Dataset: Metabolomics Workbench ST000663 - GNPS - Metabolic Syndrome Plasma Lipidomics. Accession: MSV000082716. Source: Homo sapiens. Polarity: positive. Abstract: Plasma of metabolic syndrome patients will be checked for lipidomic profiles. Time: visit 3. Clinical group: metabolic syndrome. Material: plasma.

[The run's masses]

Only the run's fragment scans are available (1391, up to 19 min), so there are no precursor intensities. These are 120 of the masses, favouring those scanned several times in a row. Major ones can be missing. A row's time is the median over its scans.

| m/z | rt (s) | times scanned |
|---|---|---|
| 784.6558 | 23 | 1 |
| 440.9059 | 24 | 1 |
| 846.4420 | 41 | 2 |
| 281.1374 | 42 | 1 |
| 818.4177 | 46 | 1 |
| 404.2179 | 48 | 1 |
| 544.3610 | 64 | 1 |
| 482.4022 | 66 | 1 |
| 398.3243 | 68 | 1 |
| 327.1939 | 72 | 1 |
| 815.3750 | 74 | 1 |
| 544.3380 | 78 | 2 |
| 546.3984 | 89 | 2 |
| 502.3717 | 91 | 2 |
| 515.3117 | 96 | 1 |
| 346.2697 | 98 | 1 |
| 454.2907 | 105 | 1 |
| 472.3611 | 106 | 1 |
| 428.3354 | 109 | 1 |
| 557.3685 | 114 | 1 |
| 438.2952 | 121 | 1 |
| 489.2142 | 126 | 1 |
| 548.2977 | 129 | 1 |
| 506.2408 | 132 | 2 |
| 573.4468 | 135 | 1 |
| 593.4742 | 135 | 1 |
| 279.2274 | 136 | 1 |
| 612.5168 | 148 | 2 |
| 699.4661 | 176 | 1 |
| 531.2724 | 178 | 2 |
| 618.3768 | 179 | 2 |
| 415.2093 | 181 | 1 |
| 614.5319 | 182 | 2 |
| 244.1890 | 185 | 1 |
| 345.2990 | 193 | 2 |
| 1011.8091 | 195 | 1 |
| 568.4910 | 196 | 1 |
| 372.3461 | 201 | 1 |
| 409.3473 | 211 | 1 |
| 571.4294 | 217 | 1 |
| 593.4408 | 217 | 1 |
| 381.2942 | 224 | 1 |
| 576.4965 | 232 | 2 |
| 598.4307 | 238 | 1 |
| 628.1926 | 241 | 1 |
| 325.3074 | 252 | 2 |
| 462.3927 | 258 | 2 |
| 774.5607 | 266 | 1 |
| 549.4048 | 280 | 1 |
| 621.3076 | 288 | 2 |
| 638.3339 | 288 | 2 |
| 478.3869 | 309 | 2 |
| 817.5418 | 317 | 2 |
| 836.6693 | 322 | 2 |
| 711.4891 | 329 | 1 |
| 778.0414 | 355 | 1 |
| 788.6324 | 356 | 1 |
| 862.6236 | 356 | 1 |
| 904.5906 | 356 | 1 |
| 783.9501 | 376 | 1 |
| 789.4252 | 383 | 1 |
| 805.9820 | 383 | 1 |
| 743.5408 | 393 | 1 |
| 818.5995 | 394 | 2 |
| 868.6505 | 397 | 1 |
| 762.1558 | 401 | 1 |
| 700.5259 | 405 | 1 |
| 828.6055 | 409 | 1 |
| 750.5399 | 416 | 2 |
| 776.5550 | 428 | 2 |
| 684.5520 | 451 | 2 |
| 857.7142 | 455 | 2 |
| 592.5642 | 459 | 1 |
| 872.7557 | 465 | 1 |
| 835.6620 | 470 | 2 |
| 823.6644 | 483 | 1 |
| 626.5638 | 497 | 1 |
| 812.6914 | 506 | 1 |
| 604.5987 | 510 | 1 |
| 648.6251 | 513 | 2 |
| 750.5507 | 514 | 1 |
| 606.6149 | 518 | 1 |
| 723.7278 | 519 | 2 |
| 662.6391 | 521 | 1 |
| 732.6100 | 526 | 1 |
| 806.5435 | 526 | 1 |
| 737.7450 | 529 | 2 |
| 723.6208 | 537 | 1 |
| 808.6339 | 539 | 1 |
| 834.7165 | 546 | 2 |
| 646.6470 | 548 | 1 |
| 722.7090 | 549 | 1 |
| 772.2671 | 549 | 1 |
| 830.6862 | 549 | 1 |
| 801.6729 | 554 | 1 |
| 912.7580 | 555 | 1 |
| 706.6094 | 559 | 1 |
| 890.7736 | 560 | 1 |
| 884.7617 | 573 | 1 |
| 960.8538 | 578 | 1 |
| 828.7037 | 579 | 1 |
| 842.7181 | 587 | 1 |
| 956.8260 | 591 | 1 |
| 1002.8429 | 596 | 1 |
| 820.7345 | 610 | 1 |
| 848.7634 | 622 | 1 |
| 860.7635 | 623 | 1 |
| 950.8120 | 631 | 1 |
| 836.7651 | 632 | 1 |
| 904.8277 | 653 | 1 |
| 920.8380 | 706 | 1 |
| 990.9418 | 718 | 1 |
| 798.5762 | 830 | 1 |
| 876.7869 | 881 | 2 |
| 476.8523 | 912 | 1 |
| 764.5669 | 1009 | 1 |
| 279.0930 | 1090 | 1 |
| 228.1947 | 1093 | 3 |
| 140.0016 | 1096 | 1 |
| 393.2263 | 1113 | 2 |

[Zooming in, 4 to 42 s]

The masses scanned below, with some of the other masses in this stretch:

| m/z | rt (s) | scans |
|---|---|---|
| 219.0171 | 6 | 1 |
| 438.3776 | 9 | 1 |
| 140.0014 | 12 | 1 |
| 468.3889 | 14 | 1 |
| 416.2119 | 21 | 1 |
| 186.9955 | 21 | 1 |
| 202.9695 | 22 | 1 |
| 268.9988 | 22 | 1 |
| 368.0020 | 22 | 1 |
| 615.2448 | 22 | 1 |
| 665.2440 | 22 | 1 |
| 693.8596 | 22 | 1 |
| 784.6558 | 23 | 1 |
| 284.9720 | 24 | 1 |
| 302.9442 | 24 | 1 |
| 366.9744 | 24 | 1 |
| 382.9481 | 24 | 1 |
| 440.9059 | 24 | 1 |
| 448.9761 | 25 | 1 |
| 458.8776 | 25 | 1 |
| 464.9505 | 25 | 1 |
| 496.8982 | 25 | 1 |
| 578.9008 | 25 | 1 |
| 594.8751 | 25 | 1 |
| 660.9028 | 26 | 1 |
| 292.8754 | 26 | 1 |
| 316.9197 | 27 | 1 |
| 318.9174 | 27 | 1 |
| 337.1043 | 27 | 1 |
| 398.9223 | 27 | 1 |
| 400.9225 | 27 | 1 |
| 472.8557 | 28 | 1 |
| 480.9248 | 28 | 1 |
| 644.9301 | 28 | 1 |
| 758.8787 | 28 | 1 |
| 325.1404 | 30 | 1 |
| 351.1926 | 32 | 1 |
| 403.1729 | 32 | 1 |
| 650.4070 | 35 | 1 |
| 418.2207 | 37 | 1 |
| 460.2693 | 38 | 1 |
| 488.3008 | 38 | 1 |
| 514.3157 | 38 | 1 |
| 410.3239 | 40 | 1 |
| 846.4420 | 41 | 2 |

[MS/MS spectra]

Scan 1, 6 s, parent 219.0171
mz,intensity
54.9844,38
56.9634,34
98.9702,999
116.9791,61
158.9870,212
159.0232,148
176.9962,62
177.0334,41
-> Reads as inorganic or metal-containing ion. Confidence 0.80.

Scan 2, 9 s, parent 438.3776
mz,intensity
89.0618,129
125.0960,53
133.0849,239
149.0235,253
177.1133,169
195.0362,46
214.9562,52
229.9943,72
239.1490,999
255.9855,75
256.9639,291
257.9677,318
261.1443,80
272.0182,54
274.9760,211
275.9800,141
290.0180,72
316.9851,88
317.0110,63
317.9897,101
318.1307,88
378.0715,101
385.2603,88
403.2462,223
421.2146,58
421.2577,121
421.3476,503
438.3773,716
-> The ion is C23H52NO6+. This scan alone may not settle the call.

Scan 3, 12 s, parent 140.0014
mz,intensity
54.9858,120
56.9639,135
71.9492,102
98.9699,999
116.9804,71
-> Reads as inorganic or metal-containing ion. Confidence 0.80.

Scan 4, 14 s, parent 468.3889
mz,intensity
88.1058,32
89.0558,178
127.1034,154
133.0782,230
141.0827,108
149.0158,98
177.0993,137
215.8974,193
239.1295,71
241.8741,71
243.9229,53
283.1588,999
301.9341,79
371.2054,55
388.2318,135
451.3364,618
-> Ion formula probably C24H54NO7+. This scan alone may not settle the call. Some main peaks are unassigned, so the spectrum may be mixed.

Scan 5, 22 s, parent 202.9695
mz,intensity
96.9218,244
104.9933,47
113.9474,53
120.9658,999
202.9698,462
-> Probably not a sample metabolite as such: salt cluster ion, C2H6O6PNa2+. Confidence 0.97.

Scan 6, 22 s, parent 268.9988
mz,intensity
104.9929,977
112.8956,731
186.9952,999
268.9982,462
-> Probably not a sample metabolite as such: salt cluster ion, C6H9O6Na4+. Confidence 0.89.

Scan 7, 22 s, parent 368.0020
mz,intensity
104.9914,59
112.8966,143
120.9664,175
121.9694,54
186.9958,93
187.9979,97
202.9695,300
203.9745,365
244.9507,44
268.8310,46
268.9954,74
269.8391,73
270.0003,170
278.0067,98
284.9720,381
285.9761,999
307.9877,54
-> Reads as inorganic or metal-containing ion. Confidence 0.80.

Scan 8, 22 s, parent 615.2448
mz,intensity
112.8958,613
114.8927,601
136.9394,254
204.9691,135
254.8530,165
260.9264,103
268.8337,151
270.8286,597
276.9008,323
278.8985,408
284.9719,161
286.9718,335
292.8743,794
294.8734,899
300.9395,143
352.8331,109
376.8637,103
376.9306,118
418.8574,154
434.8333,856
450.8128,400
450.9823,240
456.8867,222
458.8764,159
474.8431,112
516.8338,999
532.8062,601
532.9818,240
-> Ion formula probably C33H35N4O8+. This scan alone may not settle the call. Some main peaks are unassigned, so the spectrum may be mixed.

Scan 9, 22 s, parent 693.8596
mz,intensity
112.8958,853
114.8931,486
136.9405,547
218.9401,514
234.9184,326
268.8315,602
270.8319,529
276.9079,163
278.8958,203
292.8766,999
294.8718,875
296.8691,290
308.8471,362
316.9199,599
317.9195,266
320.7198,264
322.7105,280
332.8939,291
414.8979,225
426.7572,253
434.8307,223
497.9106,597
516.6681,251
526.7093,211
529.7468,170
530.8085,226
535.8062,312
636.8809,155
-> Reads as inorganic or metal-containing ion. Confidence 0.65.

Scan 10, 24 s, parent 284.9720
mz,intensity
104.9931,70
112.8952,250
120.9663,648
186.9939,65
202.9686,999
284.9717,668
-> Reads as inorganic or metal-containing ion. Confidence 0.80.

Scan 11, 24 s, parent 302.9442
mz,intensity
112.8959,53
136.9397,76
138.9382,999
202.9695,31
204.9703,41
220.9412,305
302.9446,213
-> Reads as inorganic or metal-containing ion. Confidence 0.80.

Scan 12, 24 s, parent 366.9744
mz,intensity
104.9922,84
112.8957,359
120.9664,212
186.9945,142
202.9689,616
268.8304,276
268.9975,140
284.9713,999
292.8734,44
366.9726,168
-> Reads as inorganic or metal-containing ion. Confidence 0.80.

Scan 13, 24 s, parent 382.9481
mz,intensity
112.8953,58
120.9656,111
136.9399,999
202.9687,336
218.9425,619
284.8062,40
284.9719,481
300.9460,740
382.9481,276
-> Reads as inorganic or metal-containing ion. Confidence 0.80.

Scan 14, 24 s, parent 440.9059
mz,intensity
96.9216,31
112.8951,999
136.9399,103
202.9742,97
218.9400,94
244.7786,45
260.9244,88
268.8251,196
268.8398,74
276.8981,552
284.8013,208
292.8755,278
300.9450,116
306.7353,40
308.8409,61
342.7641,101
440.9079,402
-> Reads as inorganic or metal-containing ion. Confidence 0.80.

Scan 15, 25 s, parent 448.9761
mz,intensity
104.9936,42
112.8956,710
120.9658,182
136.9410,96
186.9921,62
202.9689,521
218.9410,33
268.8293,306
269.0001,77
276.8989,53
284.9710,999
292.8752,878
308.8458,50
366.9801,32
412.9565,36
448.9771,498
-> Reads as inorganic or metal-containing ion. Confidence 0.80.

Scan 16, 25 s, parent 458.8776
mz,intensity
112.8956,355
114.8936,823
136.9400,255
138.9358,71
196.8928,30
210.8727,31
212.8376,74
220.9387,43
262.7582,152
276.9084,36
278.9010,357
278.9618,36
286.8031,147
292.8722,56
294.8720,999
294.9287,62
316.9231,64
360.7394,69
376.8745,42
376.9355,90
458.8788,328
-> Reads as inorganic or metal-containing ion. Confidence 0.80.

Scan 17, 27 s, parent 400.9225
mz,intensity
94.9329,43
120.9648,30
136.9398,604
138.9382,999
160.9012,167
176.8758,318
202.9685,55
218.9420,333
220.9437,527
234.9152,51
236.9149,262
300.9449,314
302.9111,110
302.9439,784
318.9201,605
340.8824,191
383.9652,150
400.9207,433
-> Reads as inorganic or metal-containing ion. Confidence 0.80.

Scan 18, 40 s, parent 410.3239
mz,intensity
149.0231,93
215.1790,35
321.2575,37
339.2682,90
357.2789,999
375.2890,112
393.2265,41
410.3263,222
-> ChenoDeoxyCholic acid, CC(CCC(=O)O)C1CCC2C3C(O)CC4CC(O)CCC4(C)C3CCC12C or a close isomer (C24H40O4, [M+NH4]+). Confidence 0.96. Class: Steroids and steroid derivatives.
Peak formulas, by exact mass: 149.0231: C8H5O3+ | 339.2682: C24H35O+ | 357.2789: C24H37O2+ (2 H2O + NH3 lost) | 375.2890: C24H39O3+ (H2O + NH3 lost) | 410.3263: C24H44NO4+ precursor

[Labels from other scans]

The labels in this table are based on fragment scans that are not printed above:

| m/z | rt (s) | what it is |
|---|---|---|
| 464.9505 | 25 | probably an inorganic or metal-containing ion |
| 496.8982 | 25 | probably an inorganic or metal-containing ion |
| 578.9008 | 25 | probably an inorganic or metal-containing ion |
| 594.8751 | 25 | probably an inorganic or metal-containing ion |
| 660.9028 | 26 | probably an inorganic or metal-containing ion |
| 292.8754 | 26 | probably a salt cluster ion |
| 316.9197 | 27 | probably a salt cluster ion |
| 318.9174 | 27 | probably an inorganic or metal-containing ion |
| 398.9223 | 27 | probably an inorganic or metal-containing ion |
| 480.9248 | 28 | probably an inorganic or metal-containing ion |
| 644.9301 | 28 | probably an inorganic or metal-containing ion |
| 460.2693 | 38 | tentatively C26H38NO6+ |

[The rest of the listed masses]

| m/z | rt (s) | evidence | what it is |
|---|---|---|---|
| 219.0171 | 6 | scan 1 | probably an inorganic or metal-containing ion |
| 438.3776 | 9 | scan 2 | probably C23H52NO6+ |
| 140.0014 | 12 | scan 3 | probably an inorganic or metal-containing ion |
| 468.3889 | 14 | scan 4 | tentatively C24H54NO7+ (the spectrum may be mixed) |
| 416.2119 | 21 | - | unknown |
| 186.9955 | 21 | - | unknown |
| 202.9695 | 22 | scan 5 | probably a salt cluster ion |
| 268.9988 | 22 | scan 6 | probably a salt cluster ion |
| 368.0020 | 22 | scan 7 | probably an inorganic or metal-containing ion |
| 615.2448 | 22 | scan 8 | tentatively C33H35N4O8+ (the spectrum may be mixed) |
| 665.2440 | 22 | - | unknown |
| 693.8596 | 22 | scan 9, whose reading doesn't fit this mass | unknown |
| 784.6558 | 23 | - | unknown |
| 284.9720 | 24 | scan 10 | probably an inorganic or metal-containing ion |
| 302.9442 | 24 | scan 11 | probably an inorganic or metal-containing ion |
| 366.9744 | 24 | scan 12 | probably an inorganic or metal-containing ion |
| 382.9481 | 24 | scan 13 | probably an inorganic or metal-containing ion |
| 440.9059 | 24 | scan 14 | probably an inorganic or metal-containing ion |
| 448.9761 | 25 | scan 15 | probably an inorganic or metal-containing ion |
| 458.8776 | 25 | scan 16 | probably an inorganic or metal-containing ion |
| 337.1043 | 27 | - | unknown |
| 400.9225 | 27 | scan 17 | probably an inorganic or metal-containing ion |
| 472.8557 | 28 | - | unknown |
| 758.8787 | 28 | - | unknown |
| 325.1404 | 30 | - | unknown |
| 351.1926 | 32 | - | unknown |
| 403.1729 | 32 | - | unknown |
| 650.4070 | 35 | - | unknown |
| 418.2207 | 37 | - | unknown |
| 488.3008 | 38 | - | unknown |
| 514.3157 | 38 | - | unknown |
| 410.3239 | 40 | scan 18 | ChenoDeoxyCholic acid or an isomer, C24H40O4 [M+NH4]+ |
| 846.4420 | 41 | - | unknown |